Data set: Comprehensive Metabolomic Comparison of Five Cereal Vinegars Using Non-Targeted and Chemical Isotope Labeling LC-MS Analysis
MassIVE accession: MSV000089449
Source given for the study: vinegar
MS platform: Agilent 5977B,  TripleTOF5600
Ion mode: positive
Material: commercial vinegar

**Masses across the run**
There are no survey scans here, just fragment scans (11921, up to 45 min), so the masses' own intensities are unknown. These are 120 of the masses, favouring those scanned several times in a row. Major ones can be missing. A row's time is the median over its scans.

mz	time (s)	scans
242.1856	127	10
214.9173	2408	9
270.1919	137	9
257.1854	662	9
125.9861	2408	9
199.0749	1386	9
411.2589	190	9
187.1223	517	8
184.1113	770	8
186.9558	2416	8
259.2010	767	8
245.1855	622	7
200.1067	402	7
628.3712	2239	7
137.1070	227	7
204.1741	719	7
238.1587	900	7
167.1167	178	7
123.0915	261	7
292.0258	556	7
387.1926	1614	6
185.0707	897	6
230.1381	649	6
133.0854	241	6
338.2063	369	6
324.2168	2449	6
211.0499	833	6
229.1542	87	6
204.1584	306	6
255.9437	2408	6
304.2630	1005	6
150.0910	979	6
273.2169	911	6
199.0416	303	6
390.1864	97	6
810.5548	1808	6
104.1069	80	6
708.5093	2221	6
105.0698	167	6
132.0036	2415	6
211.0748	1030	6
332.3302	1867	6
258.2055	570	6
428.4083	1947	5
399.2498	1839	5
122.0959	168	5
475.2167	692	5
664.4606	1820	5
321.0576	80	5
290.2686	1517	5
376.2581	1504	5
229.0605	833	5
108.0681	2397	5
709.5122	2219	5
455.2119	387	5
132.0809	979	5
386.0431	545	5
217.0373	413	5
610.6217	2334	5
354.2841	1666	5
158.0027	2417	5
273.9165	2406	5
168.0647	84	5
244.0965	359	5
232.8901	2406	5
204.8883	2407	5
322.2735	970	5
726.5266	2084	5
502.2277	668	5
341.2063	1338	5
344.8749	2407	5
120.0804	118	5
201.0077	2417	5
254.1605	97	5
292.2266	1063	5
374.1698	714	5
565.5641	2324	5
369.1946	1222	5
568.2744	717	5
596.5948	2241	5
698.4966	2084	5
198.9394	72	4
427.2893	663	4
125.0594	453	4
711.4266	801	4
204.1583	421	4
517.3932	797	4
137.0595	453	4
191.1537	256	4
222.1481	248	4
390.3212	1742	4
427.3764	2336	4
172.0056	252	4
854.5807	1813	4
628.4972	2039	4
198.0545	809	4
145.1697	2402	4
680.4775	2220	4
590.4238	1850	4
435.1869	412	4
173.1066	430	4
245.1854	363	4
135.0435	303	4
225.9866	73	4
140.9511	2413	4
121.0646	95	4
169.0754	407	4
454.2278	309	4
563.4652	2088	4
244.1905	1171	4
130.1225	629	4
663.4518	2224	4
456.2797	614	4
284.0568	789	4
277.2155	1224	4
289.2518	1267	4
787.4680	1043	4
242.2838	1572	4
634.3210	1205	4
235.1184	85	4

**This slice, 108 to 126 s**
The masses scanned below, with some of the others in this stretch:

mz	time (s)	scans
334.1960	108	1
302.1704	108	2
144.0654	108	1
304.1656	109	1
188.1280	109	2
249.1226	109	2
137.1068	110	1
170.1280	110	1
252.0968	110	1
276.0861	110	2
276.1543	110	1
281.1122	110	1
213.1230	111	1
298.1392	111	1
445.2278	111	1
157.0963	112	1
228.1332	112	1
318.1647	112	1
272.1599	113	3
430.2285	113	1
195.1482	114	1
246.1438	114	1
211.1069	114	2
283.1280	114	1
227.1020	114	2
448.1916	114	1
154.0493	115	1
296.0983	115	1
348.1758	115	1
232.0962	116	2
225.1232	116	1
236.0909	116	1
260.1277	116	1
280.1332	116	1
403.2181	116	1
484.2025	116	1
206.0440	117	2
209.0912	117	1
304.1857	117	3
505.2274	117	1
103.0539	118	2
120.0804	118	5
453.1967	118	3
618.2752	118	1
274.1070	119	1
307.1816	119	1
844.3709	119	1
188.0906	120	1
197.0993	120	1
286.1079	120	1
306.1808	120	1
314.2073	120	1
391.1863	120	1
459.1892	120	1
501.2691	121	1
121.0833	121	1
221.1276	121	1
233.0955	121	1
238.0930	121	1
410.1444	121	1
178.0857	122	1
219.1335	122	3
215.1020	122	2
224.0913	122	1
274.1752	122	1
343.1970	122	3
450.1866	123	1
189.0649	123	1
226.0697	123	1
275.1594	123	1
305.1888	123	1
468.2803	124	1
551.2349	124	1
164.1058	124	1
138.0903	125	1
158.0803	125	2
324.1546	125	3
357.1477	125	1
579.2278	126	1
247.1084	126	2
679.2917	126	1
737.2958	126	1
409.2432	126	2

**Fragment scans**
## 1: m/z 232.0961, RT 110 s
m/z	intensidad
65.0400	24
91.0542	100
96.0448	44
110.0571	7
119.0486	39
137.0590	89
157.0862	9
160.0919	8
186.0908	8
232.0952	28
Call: The ion is C13H14NO3+. Estimated probability 0.99.
Peaks:
91.0542 = C7H7+
96.0448 = C5H6NO+
119.0486 = C8H7O+
137.0590 = C8H9O2+ loss of C5H5NO
186.0908 = C12H12NO+ loss of CH2O2
232.0952 = C13H14NO3+ precursor

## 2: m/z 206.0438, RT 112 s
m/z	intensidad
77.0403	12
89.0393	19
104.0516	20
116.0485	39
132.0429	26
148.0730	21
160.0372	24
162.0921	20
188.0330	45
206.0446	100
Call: The ion is C10H8NO4+.

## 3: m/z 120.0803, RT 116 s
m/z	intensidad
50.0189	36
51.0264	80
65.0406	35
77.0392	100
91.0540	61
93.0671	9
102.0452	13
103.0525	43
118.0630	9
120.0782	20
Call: The ion is C8H10N+. This ion alone may not settle the call.

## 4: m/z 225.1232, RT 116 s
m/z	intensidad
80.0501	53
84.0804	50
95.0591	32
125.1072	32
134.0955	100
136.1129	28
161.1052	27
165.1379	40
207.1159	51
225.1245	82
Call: Best ion formula, uncertain: C11H17N2O3+. Estimated probability 0.78.
Peaks:
80.0501 = C5H6N+
84.0804 = C5H10N+
125.1072 = C7H13N2+
134.0955 = C9H12N+ loss of C2H5NO3
136.1129 = C9H14N+ loss of C2H3NO3
225.1245 = C11H17N2O3+ precursor

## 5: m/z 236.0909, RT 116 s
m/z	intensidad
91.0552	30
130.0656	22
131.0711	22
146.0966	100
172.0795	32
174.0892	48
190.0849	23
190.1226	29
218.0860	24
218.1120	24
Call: Ion C12H14NO4+, likely [M+H]+ of C12H13NO4; structure open. Estimated probability 0.83.
Peaks:
91.0552 = C7H7+
130.0656 = C9H8N+
131.0711 = C6H11O3+
146.0966 = C10H12N+ loss of C2H2O4

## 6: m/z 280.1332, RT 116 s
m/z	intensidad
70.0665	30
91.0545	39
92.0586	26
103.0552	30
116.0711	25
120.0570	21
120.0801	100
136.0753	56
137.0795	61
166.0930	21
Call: Small ions: 116.0711 C5H10NO2+, 103.0552 C8H7+, 91.0545 C7H7+. No confident formula. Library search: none.

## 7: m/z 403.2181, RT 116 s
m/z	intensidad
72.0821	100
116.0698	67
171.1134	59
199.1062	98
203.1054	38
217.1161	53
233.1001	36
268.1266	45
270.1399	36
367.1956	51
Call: Small ions: 116.0698 C5H10NO2+. No confident formula. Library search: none.

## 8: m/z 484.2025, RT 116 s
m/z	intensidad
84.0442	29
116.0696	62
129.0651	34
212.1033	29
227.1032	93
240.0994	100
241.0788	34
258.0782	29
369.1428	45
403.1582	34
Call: Best ion formula, uncertain: C20H30N5O9+. A better scan would help confirm this. Estimated probability 0.63.
Peaks:
84.0442 = C4H6NO+
129.0651 = C5H9N2O2+
212.1033 = C9H14N3O3+
227.1032 = C10H15N2O4+
241.0788 = C5H13N4O7+
258.0782 = C15H8N5+
403.1582 = C16H25N3O9+•

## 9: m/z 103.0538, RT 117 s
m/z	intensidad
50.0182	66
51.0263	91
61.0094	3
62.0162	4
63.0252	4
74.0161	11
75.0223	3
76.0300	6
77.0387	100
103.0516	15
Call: The ion is C8H7+. May be an in-source fragment. Much of the strong signal is not assigned to this ion.

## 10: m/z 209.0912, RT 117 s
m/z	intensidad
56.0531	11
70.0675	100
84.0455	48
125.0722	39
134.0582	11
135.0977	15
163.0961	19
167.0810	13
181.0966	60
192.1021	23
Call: Ion C10H13N2O3+, likely [M+H]+ of C10H12N2O3; structure open.

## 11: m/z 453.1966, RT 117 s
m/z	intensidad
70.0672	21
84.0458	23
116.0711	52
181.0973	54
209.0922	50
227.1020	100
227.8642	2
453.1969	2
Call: The ion is C20H29N4O8+. Estimated probability 0.93.
Peaks:
116.0711 = C5H10NO2+
181.0973 = C9H13N2O2+
209.0922 = C10H13N2O3+
227.1020 = C10H15N2O4+
453.1969 = C20H29N4O8+ precursor

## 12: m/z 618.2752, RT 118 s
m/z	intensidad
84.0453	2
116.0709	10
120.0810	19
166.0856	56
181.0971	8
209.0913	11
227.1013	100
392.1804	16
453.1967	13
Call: Ion C29H40N5O10+, likely [M+H]+ of C29H39N5O10; structure open. Estimated probability 0.95. Class: Polypeptides.
Peaks:
116.0709 = C5H10NO2+
120.0810 = C8H10N+
166.0856 = C9H12NO2+
181.0971 = C9H13N2O2+
209.0913 = C10H13N2O3+
453.1967 = C20H29N4O8+
Chance of each structure for C29H39N5O10 [M+H]+:
NC(CCC(=O)O)C(=O)N1CCCC1C(=O)N1CCCC1C(=O)NC(CCC(=O)O)C(=O)NC(Cc1ccccc1)C(=O)O (in silico) (17%)
other (83%)

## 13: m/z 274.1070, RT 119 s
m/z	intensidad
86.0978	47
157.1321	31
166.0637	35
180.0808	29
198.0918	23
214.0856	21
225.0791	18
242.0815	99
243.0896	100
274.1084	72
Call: The ion is C15H16NO4+. Estimated probability 0.96.
Peaks:
166.0637 = C9H10O3+•
180.0808 = C13H10N+ loss of C2H6O4
198.0918 = C13H12NO+ loss of C2H4O3
214.0856 = C13H12NO2+ loss of C2H4O2
225.0791 = C14H11NO2+•
242.0815 = C14H12NO3+ loss of CH4O
243.0896 = C14H13NO3+•
274.1084 = C15H16NO4+ precursor

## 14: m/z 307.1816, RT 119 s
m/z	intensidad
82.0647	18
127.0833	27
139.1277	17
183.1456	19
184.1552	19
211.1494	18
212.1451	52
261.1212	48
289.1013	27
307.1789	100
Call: Small ions: 82.0647 C5H8N+. No confident formula. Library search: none.

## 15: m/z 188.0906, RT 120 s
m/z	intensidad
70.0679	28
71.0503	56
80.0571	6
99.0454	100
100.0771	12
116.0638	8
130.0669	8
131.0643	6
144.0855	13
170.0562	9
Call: The ion is C8H14NO4+. A better scan would help confirm this.

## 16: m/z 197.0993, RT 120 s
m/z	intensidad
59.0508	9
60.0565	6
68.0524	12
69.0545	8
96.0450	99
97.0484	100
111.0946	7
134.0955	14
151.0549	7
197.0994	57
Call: The ion is C10H14NO3+. The selected precursor is its M+1 isotope peak. Estimated probability 0.96.

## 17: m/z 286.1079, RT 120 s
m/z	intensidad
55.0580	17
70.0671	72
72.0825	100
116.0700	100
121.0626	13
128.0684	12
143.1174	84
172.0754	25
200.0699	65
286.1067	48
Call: Small ions: 116.0700 C5H10NO2+. No confident formula. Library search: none.

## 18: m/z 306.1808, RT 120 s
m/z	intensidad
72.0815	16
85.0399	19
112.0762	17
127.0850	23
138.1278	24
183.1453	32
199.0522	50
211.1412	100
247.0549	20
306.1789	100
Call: Small ions: 138.1278 C9H16N+, 112.0762 C6H10NO+, 85.0399 C3H5N2O+, 72.0815 C4H10N+. No confident formula. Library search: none.

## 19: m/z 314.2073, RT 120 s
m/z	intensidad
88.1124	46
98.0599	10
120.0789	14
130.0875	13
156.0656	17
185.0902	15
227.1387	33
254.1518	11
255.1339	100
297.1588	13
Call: Best ion formula, uncertain: C15H28N3O4+. Estimated probability 0.56.
Peaks:
88.1124 = C5H14N+
98.0599 = C5H8NO+
130.0875 = C6H12NO2+
156.0656 = C7H10NO3+
227.1387 = C11H19N2O3+ loss of C4H9NO
255.1339 = C12H19N2O4+ loss of C3H9N

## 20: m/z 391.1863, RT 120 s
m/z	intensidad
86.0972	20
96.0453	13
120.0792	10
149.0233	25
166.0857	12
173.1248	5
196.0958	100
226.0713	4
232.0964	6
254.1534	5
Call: The ion at 196.0958 would be the monomer if this is a proton-bound dimer. Small ions: 96.0453 C5H6NO+, 86.0972 C5H12N+. Ranked ion formulas (unconfirmed): C20H27N2O6+, score 0.11. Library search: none.

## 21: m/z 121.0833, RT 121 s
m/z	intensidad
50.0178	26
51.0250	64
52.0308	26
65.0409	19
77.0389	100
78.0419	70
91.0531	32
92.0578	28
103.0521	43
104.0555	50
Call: Best ion formula, uncertain: C8H10N+. The selected precursor is its M+1 isotope peak.

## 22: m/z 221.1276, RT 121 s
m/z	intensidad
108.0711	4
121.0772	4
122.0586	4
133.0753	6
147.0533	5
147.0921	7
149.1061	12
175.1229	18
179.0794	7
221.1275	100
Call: Ion C12H17N2O2+, likely [M+H]+ of C12H16N2O2; structure open.

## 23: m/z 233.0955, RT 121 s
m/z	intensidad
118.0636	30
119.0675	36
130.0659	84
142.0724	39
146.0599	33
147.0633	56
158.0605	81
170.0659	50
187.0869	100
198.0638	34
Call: No confident formula. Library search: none.

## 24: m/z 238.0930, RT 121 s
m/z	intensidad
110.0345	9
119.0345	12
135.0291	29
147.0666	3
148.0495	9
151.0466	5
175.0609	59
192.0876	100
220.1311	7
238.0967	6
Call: Ion C9H12N5O3+, likely [M+H]+ of C9H11N5O3; structure open. Estimated probability 0.98. Class: Imidazopyrimidines.
Peaks:
110.0345 = C4H4N3O+
119.0345 = C5H3N4+
135.0291 = C5H3N4O+
175.0609 = C8H7N4O+ loss of CH5NO2
192.0876 = C8H10N5O+ loss of CH2O2
Chance of each structure for C9H11N5O3 [M+H]+:
2-[(6-oxo-1,7-dihydropurin-2-yl)amino]butanoic acid, CCC(Nc1nc2nc[nH]c2c(=O)[nH]1)C(=O)O (45%)
Sepiapterin, CC(O)C(=O)C1=Nc2c([nH]c(N)nc2=O)NC1 (10%)
CC1(O)Nc2nc3nc[nH]c3c(=O)n2C1(C)O (6%)
other (39%)

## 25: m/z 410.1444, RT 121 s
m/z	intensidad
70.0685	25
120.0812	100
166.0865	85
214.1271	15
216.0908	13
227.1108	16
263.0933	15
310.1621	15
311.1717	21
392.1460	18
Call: Small ions: 120.0812 C8H10N+. No confident formula. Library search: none.

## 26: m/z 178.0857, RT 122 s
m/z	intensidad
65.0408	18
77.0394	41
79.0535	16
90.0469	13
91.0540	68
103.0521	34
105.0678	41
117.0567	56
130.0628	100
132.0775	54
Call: The ion is C10H12NO2+. May be an in-source fragment.

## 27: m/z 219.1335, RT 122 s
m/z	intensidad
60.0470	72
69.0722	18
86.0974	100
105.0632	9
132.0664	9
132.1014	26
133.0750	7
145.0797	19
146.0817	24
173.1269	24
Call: Ion C9H19N2O4+, likely [M+H]+ of C9H18N2O4; structure open. Estimated probability 0.83.
Peaks:
86.0974 = C5H12N+
132.0664 = C5H10NO3+ loss of C4H9NO
132.1014 = C6H14NO2+ loss of C3H5NO2
133.0750 = C8H9N2+
146.0817 = C6H12NO3+ loss of C3H7NO
Chance of each structure for C9H18N2O4 [M+H]+:
Serylleucine, CC(C)CC(NC(=O)C(N)CO)C(=O)O (43%)
Ser-Ile, CCC(C)C(NC(=O)C(N)CO)C(=O)O (5%)
CCC(C)C(NC(=O)CNCO)C(=O)O (in silico) (5%)
CC(C)CC(NC(=O)C(O)CN)C(=O)O (4%)
other (43%)

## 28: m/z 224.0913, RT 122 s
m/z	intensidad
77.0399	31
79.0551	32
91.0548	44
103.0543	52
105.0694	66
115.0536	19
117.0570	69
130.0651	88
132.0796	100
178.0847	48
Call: The ion is C11H14NO4+. Estimated probability 1.00.
Peaks:
79.0551 = C6H7+
91.0548 = C7H7+
103.0543 = C8H7+
105.0694 = C8H9+
115.0536 = C9H7+
117.0570 = C8H7N+•
130.0651 = C9H8N+ loss of C2H6O4

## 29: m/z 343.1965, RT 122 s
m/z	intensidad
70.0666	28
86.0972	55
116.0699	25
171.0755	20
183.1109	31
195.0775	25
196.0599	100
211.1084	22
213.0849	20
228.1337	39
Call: Tentatively Leu-Asn-Pro, CC(C)CC(N)C(=O)NC(CC(N)=O)C(=O)N1CCCC1C(=O)O or a related isomer (C15H26N4O5, [M+H]+). Estimated probability 0.51.
Peaks:
86.0972 = C5H12N+
116.0699 = C5H10NO2+
171.0755 = C7H11N2O3+
195.0775 = C9H11N2O3+
196.0599 = C9H10NO4+
211.1084 = C10H15N2O3+
228.1337 = C10H18N3O3+

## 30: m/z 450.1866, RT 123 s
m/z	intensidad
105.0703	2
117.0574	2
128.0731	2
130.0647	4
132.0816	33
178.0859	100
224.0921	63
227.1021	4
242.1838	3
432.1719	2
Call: Small ions: 132.0816 C9H10N+. Ranked ion formulas (unconfirmed): C21H28N3O8+, score 0.15. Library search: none.

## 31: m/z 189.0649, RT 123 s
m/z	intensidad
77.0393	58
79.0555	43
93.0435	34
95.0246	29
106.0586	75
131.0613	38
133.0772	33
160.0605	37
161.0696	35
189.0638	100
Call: Neutral losses: CO to 161.0696. Small ions: 77.0393 C6H5+. No confident formula. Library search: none.

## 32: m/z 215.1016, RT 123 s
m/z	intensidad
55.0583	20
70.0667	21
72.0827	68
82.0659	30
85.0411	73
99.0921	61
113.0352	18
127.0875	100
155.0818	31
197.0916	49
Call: Neutral losses: H2O to 197.0916, C2H4O2 to 155.0818. Small ions: 127.0875 C6H11N2O+, 99.0921 C5H11N2+, 82.0659 C5H8N+. No confident formula. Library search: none.

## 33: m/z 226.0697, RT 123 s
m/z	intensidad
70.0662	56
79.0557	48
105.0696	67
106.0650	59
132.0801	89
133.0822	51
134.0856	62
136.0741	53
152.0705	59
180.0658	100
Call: The ion is C10H12NO5+. A better scan would help confirm this.

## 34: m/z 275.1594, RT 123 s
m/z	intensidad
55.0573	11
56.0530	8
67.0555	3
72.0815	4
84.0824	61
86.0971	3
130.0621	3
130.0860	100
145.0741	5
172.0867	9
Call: Ion C12H23N2O5+, likely [M+H]+ of C12H22N2O5; structure open. Estimated probability 0.98.
Peaks:
72.0815 = C4H10N+
130.0860 = C6H12NO2+

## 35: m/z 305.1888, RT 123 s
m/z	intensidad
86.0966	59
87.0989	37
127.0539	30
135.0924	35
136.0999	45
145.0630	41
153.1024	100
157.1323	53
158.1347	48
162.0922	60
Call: Ion C13H26N3O5+, likely [M+H]+ of C13H25N3O5; structure open. The selected precursor is its M+1 isotope peak. Estimated probability 0.86.

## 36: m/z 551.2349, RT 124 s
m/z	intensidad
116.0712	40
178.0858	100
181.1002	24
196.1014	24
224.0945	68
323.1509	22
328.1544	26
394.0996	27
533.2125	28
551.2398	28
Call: Small ions: 116.0712 C5H10NO2+. No confident formula. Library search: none.

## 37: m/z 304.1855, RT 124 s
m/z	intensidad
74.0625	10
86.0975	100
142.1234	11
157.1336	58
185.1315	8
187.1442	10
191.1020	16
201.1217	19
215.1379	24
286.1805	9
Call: Ion C13H26N3O5+, likely [M+H]+ of C13H25N3O5; structure open. Estimated probability 0.95.
Peaks:
86.0975 = C5H12N+
142.1234 = C8H16NO+
157.1336 = C8H17N2O+
187.1442 = C9H19N2O2+
191.1020 = C7H15N2O4+
215.1379 = C10H19N2O3+ loss of C3H7NO2

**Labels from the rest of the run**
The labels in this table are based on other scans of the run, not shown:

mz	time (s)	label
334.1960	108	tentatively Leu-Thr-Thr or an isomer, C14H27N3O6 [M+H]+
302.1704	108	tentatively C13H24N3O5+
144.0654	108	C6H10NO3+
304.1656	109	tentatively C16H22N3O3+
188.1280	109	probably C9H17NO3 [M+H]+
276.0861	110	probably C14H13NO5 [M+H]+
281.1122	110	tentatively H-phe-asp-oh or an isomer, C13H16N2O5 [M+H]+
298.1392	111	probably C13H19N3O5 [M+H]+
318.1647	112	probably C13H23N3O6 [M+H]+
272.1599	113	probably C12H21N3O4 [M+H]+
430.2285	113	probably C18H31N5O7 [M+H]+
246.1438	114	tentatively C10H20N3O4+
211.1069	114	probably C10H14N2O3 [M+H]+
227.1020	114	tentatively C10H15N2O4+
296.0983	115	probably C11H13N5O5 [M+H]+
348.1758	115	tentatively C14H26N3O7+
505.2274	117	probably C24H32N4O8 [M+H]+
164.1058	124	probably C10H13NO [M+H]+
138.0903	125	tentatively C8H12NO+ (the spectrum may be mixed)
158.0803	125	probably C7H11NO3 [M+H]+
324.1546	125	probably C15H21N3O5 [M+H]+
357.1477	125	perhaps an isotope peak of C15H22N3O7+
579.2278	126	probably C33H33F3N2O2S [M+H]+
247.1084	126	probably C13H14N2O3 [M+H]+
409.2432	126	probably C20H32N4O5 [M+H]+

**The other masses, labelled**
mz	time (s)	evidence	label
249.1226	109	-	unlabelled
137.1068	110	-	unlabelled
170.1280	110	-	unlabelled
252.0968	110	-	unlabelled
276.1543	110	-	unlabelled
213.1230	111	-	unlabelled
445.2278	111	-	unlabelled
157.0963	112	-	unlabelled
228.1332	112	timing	probably [M+NH4]+ of the molecule that gives 211.1069 (C10H14N2O3)
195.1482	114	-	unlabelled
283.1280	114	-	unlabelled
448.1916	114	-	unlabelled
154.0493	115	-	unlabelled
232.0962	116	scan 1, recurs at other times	C13H14NO3+ (perhaps background, or a peak's tail)
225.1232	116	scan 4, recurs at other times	tentatively C11H17N2O3+ (perhaps background, or a peak's tail)
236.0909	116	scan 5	probably C12H13NO4 [M+H]+
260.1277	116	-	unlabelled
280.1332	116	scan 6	unlabelled
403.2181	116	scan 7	unlabelled
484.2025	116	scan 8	tentatively C20H30N5O9+
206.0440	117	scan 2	probably C10H8NO4+
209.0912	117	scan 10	probably C10H12N2O3 [M+H]+
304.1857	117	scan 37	probably C13H25N3O5 [M+H]+
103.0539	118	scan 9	probably C8H7+ (the spectrum may be mixed)
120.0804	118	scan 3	probably C8H10N+
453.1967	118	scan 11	C20H29N4O8+
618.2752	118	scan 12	probably C29H39N5O10 [M+H]+
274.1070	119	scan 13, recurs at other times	C15H16NO4+ (perhaps background, or a peak's tail)
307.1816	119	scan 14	unlabelled
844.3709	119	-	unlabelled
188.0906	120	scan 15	probably C8H14NO4+
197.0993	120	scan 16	perhaps an isotope peak of C10H14NO3+
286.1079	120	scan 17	unlabelled
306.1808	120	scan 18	unlabelled
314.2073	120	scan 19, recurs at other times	tentatively C15H28N3O4+ (perhaps background, or a peak's tail)
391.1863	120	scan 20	unlabelled
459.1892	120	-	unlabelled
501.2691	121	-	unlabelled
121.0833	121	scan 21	perhaps an isotope peak of C8H10N+
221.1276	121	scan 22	probably C12H16N2O2 [M+H]+
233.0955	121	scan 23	unlabelled
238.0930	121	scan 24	probably C9H11N5O3 [M+H]+
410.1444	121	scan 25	unlabelled
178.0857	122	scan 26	probably C10H12NO2+
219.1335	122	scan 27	probably C9H18N2O4 [M+H]+
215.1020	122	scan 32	unlabelled
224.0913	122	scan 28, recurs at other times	C11H14NO4+ (perhaps background, or a peak's tail)
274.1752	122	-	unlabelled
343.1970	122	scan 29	tentatively Leu-Asn-Pro or an isomer, C15H26N4O5 [M+H]+
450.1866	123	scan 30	unlabelled
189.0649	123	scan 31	unlabelled
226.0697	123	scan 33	probably C10H12NO5+
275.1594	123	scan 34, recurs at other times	probably C12H22N2O5 [M+H]+ (perhaps background, or a peak's tail)
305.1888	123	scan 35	perhaps an isotope peak of C13H26N3O5+
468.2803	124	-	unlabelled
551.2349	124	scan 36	unlabelled
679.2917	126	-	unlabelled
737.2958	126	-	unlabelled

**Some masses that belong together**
- At 114 s, 2 masses probably come from one molecule, C10H14N2O3: 211.1069 [M+H]+ and 228.1332 [M+NH4]+.